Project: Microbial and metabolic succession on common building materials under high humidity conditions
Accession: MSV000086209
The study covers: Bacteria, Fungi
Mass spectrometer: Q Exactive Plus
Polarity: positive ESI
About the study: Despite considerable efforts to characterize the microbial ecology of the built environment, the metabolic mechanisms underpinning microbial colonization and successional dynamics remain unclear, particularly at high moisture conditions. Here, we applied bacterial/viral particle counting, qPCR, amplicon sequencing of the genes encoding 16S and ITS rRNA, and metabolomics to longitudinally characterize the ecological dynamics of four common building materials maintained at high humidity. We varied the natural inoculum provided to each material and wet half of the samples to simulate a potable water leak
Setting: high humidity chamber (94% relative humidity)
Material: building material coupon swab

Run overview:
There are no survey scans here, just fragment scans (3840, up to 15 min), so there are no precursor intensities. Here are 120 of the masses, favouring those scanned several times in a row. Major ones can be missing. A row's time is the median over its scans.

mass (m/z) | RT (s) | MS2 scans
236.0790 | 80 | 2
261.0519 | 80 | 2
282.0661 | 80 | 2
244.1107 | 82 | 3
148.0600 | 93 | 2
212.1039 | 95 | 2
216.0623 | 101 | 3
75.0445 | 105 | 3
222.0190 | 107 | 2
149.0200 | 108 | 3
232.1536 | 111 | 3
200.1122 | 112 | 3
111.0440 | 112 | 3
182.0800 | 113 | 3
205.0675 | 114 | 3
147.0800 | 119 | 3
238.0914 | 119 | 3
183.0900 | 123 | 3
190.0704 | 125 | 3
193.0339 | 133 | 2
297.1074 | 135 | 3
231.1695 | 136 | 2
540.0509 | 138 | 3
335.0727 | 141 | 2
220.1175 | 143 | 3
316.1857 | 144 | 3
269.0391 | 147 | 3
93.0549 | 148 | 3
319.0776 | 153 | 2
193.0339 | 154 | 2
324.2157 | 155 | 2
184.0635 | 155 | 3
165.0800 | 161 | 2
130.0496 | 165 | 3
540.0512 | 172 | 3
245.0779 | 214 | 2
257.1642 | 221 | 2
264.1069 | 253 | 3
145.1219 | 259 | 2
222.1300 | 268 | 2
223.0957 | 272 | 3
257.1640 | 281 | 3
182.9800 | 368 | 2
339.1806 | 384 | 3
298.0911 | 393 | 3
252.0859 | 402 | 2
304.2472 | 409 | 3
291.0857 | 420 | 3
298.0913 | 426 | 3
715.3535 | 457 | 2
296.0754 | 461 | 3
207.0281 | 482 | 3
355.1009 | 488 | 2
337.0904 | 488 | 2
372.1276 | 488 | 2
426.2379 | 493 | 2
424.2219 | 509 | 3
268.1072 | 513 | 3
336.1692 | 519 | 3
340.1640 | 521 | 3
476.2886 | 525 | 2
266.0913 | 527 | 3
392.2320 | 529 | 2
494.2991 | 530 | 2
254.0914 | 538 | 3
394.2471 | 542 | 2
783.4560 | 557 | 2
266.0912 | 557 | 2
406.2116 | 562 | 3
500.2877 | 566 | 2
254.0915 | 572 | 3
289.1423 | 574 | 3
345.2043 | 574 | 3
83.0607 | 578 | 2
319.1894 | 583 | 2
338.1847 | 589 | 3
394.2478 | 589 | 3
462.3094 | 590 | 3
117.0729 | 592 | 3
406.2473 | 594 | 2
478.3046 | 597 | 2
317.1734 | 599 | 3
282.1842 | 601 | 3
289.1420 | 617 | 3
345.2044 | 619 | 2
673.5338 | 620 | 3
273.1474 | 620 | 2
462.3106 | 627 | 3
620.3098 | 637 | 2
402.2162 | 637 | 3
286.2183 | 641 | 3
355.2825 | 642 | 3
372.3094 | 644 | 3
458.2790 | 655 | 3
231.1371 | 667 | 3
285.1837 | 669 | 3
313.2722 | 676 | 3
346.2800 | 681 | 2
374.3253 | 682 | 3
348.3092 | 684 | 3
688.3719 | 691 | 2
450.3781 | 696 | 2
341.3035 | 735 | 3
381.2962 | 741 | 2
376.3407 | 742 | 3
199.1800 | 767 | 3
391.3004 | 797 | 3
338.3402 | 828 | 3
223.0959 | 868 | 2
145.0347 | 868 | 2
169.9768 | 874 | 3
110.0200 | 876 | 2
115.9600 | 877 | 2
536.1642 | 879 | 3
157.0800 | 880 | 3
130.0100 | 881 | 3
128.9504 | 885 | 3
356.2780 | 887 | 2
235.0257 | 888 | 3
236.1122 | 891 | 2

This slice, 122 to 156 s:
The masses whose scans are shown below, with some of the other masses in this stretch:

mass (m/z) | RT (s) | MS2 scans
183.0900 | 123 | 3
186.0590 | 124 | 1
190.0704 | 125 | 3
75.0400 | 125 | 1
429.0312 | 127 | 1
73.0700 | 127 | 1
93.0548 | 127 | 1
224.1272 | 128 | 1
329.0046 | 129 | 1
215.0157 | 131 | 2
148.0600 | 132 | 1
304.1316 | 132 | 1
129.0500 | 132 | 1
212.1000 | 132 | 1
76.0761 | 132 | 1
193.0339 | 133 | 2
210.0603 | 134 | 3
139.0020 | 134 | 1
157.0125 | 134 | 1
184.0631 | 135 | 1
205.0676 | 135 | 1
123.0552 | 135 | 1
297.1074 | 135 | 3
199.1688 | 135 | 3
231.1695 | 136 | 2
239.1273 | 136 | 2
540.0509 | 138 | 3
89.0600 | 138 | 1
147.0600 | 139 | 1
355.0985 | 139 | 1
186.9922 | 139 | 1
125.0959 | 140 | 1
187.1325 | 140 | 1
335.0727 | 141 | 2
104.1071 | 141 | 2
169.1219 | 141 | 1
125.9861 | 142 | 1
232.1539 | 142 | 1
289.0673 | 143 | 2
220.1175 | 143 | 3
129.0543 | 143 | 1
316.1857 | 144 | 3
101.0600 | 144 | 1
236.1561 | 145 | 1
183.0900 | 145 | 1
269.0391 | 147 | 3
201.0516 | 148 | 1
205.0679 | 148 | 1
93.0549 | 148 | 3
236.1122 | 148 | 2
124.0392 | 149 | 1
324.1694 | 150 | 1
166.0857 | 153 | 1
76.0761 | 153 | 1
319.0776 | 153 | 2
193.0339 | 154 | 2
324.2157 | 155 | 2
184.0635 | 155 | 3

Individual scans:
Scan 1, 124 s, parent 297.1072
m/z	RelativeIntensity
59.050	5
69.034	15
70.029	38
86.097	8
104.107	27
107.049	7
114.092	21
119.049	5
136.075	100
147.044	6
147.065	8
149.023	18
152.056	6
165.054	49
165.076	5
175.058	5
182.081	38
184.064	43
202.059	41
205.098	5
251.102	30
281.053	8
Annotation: Ion C13H17N2O6+, likely [M+H]+ of C13H16N2O6; structure open. Estimated probability 0.97.
Assigned peaks:
  59.050: C3H7O+
  69.034: C4H5O+
  70.029: C3H4NO+
  86.097: C5H12N+
  107.049: C7H7O+ (loss of C6H10N2O5)
  114.092: C6H12NO+ (loss of C7H5NO5)
  119.049: C8H7O+ (loss of C5H10N2O5)
  136.075: C8H10NO+ (loss of C5H7NO5)
  147.044: C9H7O2+ (loss of C4H10N2O4)
  147.065: C6H11O4+ (loss of C7H6N2O2)
  149.023: C8H5O3+ (loss of C5H12N2O3)
  165.054: C9H9O3+ (loss of C4H8N2O3)
  165.076: C6H13O5+ (loss of C7H4N2O)
  182.081: C9H12NO3+ (loss of C4H5NO3)
  184.064: C11H8N2O+•
  202.059: C7H10N2O5+•
  205.098: C11H13N2O2+ (loss of C2H4O4)
  251.102: C12H15N2O4+ (loss of CH2O2)
Chance of each structure for C13H16N2O6 [M+H]+:
  Aspartyltyrosine, NC(CC(=O)O)C(=O)NC(Cc1ccc(O)cc1)C(=O)O: 28%
  NC(CC(=O)NC(Cc1ccc(O)cc1)C(=O)O)C(=O)O: 20%
  something else: 52%

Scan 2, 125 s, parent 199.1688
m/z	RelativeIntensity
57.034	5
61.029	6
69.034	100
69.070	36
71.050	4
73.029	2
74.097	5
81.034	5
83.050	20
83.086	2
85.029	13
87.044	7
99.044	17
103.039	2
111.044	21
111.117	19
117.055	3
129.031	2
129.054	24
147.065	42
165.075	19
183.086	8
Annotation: The ion is C12H23O2+. Estimated probability 0.91.
Assigned peaks:
  57.034: C3H5O+ (loss of C9H18O)
  61.029: C2H5O2+ (loss of C10H18)
  69.034: C4H5O+ (loss of C8H18O)
  69.070: C5H9+ (loss of C7H14O2)
  81.034: C5H5O+
  83.050: C5H7O+ (loss of C7H16O)
  85.029: C4H5O2+ (loss of C8H18)
  87.044: C4H7O2+ (loss of C8H16)
  99.044: C5H7O2+ (loss of C7H16)
  111.117: C8H15+ (loss of C4H8O2)

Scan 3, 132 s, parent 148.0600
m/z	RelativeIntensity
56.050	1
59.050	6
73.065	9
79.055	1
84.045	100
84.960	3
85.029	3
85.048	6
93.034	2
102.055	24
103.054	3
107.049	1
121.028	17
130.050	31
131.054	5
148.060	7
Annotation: C5H9NO4, seen as [M+H]+. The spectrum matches glutamic acid, NC(CCC(=O)O)C(=O)O (MSI level 2).
Assigned peaks:
  56.050: C3H6N+ (loss of C2H4O4)
  84.045: C4H6NO+ (loss of CH2O2 + H2O)
  85.029: C4H5O2+ (loss of CH5NO2)
  102.055: C4H8NO2+ (loss of CH2O2)
  130.050: C5H8NO3+ (loss of H2O)
  148.060: C5H10NO4+ (precursor)

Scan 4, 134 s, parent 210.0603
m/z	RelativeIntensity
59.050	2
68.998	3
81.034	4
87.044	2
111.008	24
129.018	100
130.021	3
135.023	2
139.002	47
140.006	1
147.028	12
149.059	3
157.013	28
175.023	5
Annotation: Citric acid, C6H8O7, [M+NH4]+, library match (level 2). SMILES O=C(O)CC(O)(CC(=O)O)C(=O)O.
Assigned peaks:
  68.998: C3HO2+
  111.008: C5H3O3+
  129.018: C5H5O4+
  147.028: C5H7O5+ (loss of CH5NO2)
  157.013: C6H5O5+ (loss of 2 H2O + NH3)
  175.023: C6H7O6+ (loss of H2O + NH3)

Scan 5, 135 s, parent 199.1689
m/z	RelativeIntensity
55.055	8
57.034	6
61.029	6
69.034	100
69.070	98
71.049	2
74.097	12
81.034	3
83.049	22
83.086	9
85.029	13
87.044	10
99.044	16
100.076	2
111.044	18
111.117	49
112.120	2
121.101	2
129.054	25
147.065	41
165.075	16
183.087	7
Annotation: The ion is C12H23O2+. Estimated probability 0.91.
Assigned peaks:
  55.055: C4H7+ (loss of C8H16O2)
  57.034: C3H5O+ (loss of C9H18O)
  61.029: C2H5O2+ (loss of C10H18)
  69.034: C4H5O+ (loss of C8H18O)
  69.070: C5H9+ (loss of C7H14O2)
  83.049: C5H7O+ (loss of C7H16O)
  83.086: C6H11+ (loss of C6H12O2)
  85.029: C4H5O2+ (loss of C8H18)
  87.044: C4H7O2+ (loss of C8H16)
  99.044: C5H7O2+ (loss of C7H16)
  111.117: C8H15+ (loss of C4H8O2)

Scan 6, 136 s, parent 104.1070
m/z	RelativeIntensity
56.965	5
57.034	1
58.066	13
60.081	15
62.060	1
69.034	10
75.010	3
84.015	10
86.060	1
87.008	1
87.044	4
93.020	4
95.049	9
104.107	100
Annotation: The ion is C5H14NO+. Possibly formed in the source.

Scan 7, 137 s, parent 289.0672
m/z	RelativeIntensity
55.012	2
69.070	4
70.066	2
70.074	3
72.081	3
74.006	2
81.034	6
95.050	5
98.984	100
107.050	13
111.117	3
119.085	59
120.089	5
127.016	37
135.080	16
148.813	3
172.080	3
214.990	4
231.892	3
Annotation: Ion C8H18O9P+, likely [M+H]+ of C8H17O9P; structure open. Estimated probability 0.80.
Assigned peaks:
  81.034: C5H5O+
  95.050: C6H7O+
  98.984: H4O4P+ (loss of C8H14O5)
  107.050: C7H7O+
  127.016: C2H8O4P+ (loss of C6H10O5)
Chance of each structure for C8H17O9P [M+H]+:
  ethyl (2,3,4,5,6-pentahydroxycyclohexyl) hydrogen phosphate, CCOP(=O)(O)OC1C(O)C(O)C(O)C(O)C1O: 46%
  something else: 54%

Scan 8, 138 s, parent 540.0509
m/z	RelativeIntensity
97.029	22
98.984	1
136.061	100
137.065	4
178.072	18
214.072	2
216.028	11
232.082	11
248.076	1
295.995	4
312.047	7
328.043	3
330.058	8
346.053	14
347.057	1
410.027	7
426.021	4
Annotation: Tentative composition C15H20N5O13P2+. Estimated probability 0.65.
Assigned peaks:
  97.029: C5H5O2+
  136.061: C5H6N5+
  216.028: C5H7N5O3P+
  426.021: C10H14N5O10P2+ (loss of C5H6O3)

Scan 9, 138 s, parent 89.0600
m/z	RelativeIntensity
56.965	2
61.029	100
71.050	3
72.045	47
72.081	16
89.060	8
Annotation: Ion C4H9O2+, likely [M+H]+ of C4H8O2; structure open. Estimated probability 0.81.
Assigned peaks:
  61.029: C2H5O2+ (loss of C2H4)
  89.060: C4H9O2+ (precursor)
Chance of each structure for C4H8O2 [M+H]+:
  Ethyl acetate, CCOC(C)=O: 41%
  4-Hydroxy-2-butanone, CC(=O)CCO: 6%
  Acetoin, CC(=O)C(C)O: 4%
  something else: 49%

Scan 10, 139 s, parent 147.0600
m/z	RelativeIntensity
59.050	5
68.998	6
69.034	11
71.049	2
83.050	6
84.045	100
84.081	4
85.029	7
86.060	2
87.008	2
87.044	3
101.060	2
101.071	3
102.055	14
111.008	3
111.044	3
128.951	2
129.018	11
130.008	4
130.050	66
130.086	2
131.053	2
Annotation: By mass alone: 84.045 C4H6NO+, 83.050 C5H7O+, 69.034 C4H5O+. No formula scored well. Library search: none.

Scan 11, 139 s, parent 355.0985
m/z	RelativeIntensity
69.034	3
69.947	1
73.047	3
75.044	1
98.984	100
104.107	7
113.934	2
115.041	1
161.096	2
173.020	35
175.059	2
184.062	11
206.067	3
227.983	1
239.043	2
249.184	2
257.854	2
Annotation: Tentative composition C9H24O12P+. Another ion of the same compound would help confirm this. Estimated probability 0.52.
Assigned peaks:
  98.984: H4O4P+
  173.020: C3H10O6P+ (loss of C6H14O6)

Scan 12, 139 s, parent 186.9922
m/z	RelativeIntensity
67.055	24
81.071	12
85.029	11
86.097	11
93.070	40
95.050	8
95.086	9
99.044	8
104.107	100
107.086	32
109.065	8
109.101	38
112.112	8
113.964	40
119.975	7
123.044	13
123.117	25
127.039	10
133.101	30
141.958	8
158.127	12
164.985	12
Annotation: Reads as inorganic or metal-containing ion. A better scan would help confirm this. Estimated probability 0.78.

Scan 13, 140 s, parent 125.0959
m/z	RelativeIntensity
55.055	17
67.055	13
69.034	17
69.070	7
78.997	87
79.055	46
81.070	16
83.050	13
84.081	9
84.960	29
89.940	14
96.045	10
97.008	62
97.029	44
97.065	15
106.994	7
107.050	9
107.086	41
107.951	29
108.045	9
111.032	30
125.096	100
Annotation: Mass differences fit H2O to 107.086, C2H4 to 97.065, C2H6O to 79.055, C4H8 to 69.034. By mass alone: 107.086 C8H11+, 97.065 C6H9O+, 84.081 C5H10N+, 83.050 C5H7O+, 81.070 C6H9+, 79.055 C6H7+, 69.070 C5H9+, 69.034 C4H5O+, 67.055 C5H7+, 55.055 C4H7+. No formula scored well. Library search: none.

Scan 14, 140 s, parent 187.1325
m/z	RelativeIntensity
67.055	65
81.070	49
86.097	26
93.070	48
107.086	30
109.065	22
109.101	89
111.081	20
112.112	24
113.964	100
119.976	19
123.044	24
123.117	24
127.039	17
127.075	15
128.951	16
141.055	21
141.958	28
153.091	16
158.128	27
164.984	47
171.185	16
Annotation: Mass differences fit CH2O2 + H2O to 123.117. By mass alone: 123.117 C9H15+, 112.112 C7H14N+, 111.081 C7H11O+, 109.101 C8H13+, 81.070 C6H9+, 67.055 C5H7+. No formula scored well. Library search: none.

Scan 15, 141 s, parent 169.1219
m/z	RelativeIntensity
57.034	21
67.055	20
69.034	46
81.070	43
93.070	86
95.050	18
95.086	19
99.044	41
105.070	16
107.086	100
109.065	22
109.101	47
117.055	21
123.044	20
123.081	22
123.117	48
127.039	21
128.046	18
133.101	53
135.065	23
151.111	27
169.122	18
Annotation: The ion is C10H17O2+. Estimated probability 1.00.
Assigned peaks:
  57.034: C3H5O+ (loss of C7H12O)
  67.055: C5H7+ (loss of C5H10O2)
  69.034: C4H5O+ (loss of C6H12O)
  81.070: C6H9+ (loss of C4H8O2)
  93.070: C7H9+ (loss of C3H8O2)
  95.050: C6H7O+ (loss of C4H10O)
  95.086: C7H11+ (loss of C3H6O2)
  99.044: C5H7O2+ (loss of C5H10)
  105.070: C8H9+
  107.086: C8H11+ (loss of C2H6O2)
  109.065: C7H9O+ (loss of C3H8O)
  109.101: C8H13+ (loss of C2H4O2)
  123.081: C8H11O+ (loss of C2H6O)
  123.117: C9H15+ (loss of CH2O2)
  133.101: C10H13+ (loss of 2 H2O)
  151.111: C10H15O+ (loss of H2O)
  169.122: C10H17O2+ (precursor)

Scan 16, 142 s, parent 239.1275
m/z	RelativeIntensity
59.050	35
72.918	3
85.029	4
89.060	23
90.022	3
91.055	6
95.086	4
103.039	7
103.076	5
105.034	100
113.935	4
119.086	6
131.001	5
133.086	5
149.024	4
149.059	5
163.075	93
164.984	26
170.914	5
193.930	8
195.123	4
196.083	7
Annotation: Ion C13H19O4+, likely [M+H]+ of C13H18O4; structure open. Estimated probability 0.96.
Assigned peaks:
  59.050: C3H7O+ (loss of C10H12O3)
  89.060: C4H9O2+ (loss of C9H10O2)
  91.055: C7H7+ (loss of C6H12O4)
  103.039: C4H7O3+ (loss of C9H12O)
  103.076: C5H11O2+ (loss of C8H8O2)
  105.034: C7H5O+ (loss of C6H14O3)
  119.086: C9H11+ (loss of C4H8O4)
  133.086: C6H13O3+ (loss of C7H6O)
  149.059: C9H9O2+ (loss of C4H10O2)
  163.075: C10H11O2+ (loss of C3H8O2)
Chance of each structure for C13H18O4 [M+H]+:
  2-[2-(2-methoxyethoxy)ethoxy]-1-phenylethanone, COCCOCCOCC(=O)c1ccccc1: 14%
  1-(2-hydroxypropoxy)propan-2-yl benzoate, CC(O)COCC(C)OC(=O)c1ccccc1: 9%
  something else: 77%

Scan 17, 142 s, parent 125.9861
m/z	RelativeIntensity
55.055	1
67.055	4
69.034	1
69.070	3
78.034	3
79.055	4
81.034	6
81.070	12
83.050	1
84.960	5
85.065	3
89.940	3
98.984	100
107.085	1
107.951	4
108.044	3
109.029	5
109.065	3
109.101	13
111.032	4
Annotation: No formula scored well. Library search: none.

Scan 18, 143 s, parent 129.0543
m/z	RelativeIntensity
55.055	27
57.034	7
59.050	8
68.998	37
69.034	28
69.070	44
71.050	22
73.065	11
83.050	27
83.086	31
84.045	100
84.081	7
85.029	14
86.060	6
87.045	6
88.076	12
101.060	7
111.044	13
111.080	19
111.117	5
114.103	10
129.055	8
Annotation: The ion is C6H9O3+. Estimated probability 0.96.
Assigned peaks:
  55.055: C4H7+ (loss of C2H2O3)
  57.034: C3H5O+ (loss of C3H4O2)
  59.050: C3H7O+ (loss of C3H2O2)
  68.998: C3HO2+ (loss of C3H8O)
  69.034: C4H5O+ (loss of C2H4O2)
  71.050: C4H7O+ (loss of C2H2O2)
  73.065: C4H9O+ (loss of C2O2)
  83.050: C5H7O+ (loss of CH2O2)
  85.029: C4H5O2+ (loss of C2H4O)
  87.045: C4H7O2+ (loss of C2H2O)
  101.060: C5H9O2+ (loss of CO)
  111.044: C6H7O2+ (loss of H2O)
  129.055: C6H9O3+ (precursor)

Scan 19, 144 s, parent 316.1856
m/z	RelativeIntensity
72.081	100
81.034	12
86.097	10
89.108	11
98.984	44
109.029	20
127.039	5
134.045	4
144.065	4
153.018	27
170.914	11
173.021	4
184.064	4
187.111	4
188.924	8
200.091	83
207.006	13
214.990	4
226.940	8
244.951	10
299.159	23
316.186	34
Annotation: Tentative composition C14H26N3O5+. Estimated probability 0.66.
Assigned peaks:
  72.081: C4H10N+
  81.034: C5H5O+
  86.097: C5H12N+
  89.108: C4H13N2+
  109.029: C6H5O2+
  127.039: C6H7O3+ (loss of C8H19N3O2)
  134.045: C4H8NO4+ (loss of C10H18N2O)
  144.065: C6H10NO3+ (loss of C8H16N2O2)
  153.018: C7H5O4+
  200.091: C9H14NO4+ (loss of C5H12N2O)
  316.186: C14H26N3O5+ (precursor)
Chance of each structure for C14H25N3O5 [M+H]+:
  CCC(C)C(NC(=O)C1OC1C(=O)O)C(=O)NCCCCN: 10%
  CC(C)CC(NC(=O)C1OC1C(=O)O)C(=O)NCCCCN: 8%
  something else: 82%

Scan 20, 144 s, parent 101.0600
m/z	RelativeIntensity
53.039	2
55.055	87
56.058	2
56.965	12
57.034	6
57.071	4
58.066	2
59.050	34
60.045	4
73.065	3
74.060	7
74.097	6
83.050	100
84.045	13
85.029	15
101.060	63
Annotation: Ion C5H9O2+, likely [M+H]+ of C5H8O2; structure open. Estimated probability 0.99.
Assigned peaks:
  55.055: C4H7+ (loss of CH2O2)
  57.034: C3H5O+ (loss of C2H4O)
  59.050: C3H7O+ (loss of C2H2O)
  83.050: C5H7O+ (loss of H2O)
  85.029: C4H5O2+ (loss of CH4)
  101.060: C5H9O2+ (precursor)
Chance of each structure for C5H8O2 [M+H]+:
  Acetylacetone, CC(=O)CC(C)=O: 35%
  4-Oxopentanal, CC(=O)CCC=O: 10%
  Glutaraldehyde, O=CCCCC=O: 9%
  something else: 46%

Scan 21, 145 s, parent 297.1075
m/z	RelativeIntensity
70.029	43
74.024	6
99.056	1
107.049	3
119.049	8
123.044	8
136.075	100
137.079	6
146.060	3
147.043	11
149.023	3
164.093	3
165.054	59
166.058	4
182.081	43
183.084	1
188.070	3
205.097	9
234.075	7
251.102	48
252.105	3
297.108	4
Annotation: [M+H]+ of C13H16N2O6; best candidate, uncertain: NC(CC(=O)NC(Cc1ccc(O)cc1)C(=O)O)C(=O)O. Estimated probability 0.62.
Assigned peaks:
  70.029: C3H4NO+
  74.024: C2H4NO2+
  119.049: C8H7O+ (loss of C5H10N2O5)
  123.044: C7H7O2+ (loss of C6H10N2O4)
  136.075: C8H10NO+ (loss of C5H7NO5)
  147.043: C9H7O2+ (loss of C4H10N2O4)
  165.054: C9H9O3+ (loss of C4H8N2O3)
  182.081: C9H12NO3+ (loss of C4H5NO3)
  205.097: C11H13N2O2+ (loss of C2H4O4)
  251.102: C12H15N2O4+ (loss of CH2O2)
  297.108: C13H17N2O6+ (precursor)
Chance of each structure for C13H16N2O6 [M+H]+:
  NC(CC(=O)NC(Cc1ccc(O)cc1)C(=O)O)C(=O)O: 62%
  Aspartyltyrosine, NC(CC(=O)O)C(=O)NC(Cc1ccc(O)cc1)C(=O)O: 9%
  something else: 29%

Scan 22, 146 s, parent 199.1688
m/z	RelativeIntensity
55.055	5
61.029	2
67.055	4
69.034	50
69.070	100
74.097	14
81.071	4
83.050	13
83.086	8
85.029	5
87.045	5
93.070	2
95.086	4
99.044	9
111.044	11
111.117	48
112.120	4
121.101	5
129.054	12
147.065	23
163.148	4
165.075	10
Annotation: The ion is C12H23O2+. Estimated probability 0.91.
Assigned peaks:
  55.055: C4H7+ (loss of C8H16O2)
  69.034: C4H5O+ (loss of C8H18O)
  69.070: C5H9+ (loss of C7H14O2)
  81.071: C6H9+ (loss of C6H14O2)
  83.050: C5H7O+ (loss of C7H16O)
  83.086: C6H11+ (loss of C6H12O2)
  85.029: C4H5O2+ (loss of C8H18)
  87.045: C4H7O2+ (loss of C8H16)
  95.086: C7H11+ (loss of C5H12O2)
  99.044: C5H7O2+ (loss of C7H16)
  111.117: C8H15+ (loss of C4H8O2)
  121.101: C9H13+

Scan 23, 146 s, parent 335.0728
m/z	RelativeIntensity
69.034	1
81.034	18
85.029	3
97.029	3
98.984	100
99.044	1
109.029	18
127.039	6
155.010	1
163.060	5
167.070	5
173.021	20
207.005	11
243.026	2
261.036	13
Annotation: Ion C9H20O11P+, likely [M+H]+ of C9H19O11P; structure open. Estimated probability 0.99. Class: Glycerophospholipids.
Assigned peaks:
  81.034: C5H5O+
  98.984: H4O4P+
  109.029: C6H5O2+
  127.039: C6H7O3+
  163.060: C6H11O5+ (loss of C3H9O6P)
  167.070: C9H11O3+
  173.021: C3H10O6P+ (loss of C6H10O5)
  207.005: C6H8O6P+
  261.036: C6H14O9P+ (loss of C3H6O2)
Chance of each structure for C9H19O11P [M+H]+:
  Glycerylphosphoinositol, O=P(O)(OCC(O)CO)OC1C(O)C(O)C(O)C(O)C1O: 39%
  O=P(O)(OCC(O)CO)OC1OC(CO)C(O)C(O)C1O: 4%
  O=P(O)(OC(CO)CO)OC1C(O)C(O)C(O)C(O)C1O (in silico): 3%
  something else: 54%

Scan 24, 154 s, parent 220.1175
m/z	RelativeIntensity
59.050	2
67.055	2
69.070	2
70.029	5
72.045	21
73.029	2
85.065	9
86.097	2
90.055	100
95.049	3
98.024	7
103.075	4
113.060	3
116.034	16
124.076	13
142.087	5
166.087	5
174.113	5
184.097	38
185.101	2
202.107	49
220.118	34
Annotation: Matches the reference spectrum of pantothenic acid. Formula C9H17NO5, ion [M+H]+, structure CC(C)(CO)C(O)C(=O)NCCC(=O)O.
Assigned peaks:
  59.050: C3H7O+ (loss of C6H11NO4)
  67.055: C5H7+ (loss of C4H11NO5)
  69.070: C5H9+ (loss of C4H9NO5)
  70.029: C3H4NO+ (loss of C6H14O4)
  72.045: C3H6NO+ (loss of C6H12O4)
  73.029: C3H5O2+ (loss of C6H13NO3)
  85.065: C5H9O+ (loss of C4H9NO4)
  86.097: C5H12N+ (loss of C4H6O5)
  90.055: C3H8NO2+ (loss of C6H10O3)
  95.049: C6H7O+
  98.024: C4H4NO2+
  103.075: C5H11O2+ (piece *C(O)C(C)(C)CO)
  113.060: C6H9O2+ (loss of C3H9NO3)
  116.034: C4H6NO3+ (piece *C(=O)NCCC(=O)O)
  124.076: C7H10NO+
  142.087: C7H12NO2+ (loss of C2H6O3)
  166.087: C9H12NO2+ (loss of 3 H2O)
  174.113: C8H16NO3+ (loss of CH2O2)
  184.097: C9H14NO3+ (loss of 2 H2O)
  202.107: C9H16NO4+ (loss of H2O)
  220.118: C9H18NO5+ (precursor)

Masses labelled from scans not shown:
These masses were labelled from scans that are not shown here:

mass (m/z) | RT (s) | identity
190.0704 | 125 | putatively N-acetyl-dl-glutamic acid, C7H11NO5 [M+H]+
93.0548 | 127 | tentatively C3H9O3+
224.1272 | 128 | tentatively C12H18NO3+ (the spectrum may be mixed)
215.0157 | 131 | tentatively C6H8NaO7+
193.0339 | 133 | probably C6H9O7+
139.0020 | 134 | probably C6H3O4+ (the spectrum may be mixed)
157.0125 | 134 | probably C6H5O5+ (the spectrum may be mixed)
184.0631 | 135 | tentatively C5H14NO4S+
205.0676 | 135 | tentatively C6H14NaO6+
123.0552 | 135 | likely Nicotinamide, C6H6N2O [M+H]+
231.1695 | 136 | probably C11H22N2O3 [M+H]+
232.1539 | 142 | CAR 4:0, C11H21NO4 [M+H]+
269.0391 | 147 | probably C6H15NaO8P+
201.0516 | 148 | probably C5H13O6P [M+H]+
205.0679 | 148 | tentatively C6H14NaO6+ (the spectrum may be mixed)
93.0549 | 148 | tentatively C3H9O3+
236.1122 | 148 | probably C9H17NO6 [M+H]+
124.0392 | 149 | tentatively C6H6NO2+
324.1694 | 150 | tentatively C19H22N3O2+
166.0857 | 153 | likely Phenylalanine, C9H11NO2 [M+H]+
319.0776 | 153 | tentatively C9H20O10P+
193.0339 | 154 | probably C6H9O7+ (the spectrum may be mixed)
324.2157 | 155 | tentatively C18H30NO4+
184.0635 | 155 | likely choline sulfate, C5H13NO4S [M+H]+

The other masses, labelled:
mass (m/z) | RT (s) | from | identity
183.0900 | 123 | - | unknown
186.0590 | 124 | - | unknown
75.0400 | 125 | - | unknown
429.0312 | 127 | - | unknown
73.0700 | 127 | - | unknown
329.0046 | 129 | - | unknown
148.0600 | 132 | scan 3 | putatively glutamic acid, C5H9NO4 [M+H]+
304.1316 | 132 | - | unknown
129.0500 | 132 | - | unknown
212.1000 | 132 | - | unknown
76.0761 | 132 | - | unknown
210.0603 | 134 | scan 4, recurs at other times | putatively Citric acid, C6H8O7 [M+NH4]+ (perhaps background, or a peak's tail)
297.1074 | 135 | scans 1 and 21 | tentatively NC(CC(=O)NC(Cc1ccc(O)cc1)C(=O)O)C(=O)O, C13H16N2O6 [M+H]+
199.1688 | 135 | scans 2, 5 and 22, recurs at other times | C12H23O2+ (perhaps background, or a peak's tail)
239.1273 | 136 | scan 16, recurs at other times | probably C13H18O4 [M+H]+ (perhaps background, or a peak's tail)
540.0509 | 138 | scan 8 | tentatively C15H20N5O13P2+
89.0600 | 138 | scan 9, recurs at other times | probably C4H8O2 [M+H]+ (perhaps background, or a peak's tail)
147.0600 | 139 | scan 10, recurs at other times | unknown (perhaps background, or a peak's tail)
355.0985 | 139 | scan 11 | tentatively C9H24O12P+
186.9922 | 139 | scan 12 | probably an inorganic or metal-containing ion
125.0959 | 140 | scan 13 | unknown
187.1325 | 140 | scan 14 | unknown
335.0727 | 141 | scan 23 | probably C9H19O11P [M+H]+
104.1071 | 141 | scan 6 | probably C5H14NO+
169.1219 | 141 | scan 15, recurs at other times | C10H17O2+ (perhaps background, or a peak's tail)
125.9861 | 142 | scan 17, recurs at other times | unknown (perhaps background, or a peak's tail)
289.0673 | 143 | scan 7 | probably C8H17O9P [M+H]+
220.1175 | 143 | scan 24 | putatively pantothenic acid, C9H17NO5 [M+H]+
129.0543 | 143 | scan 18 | C6H9O3+
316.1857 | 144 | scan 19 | tentatively C14H26N3O5+
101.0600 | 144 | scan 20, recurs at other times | probably C5H8O2 [M+H]+ (perhaps background, or a peak's tail)
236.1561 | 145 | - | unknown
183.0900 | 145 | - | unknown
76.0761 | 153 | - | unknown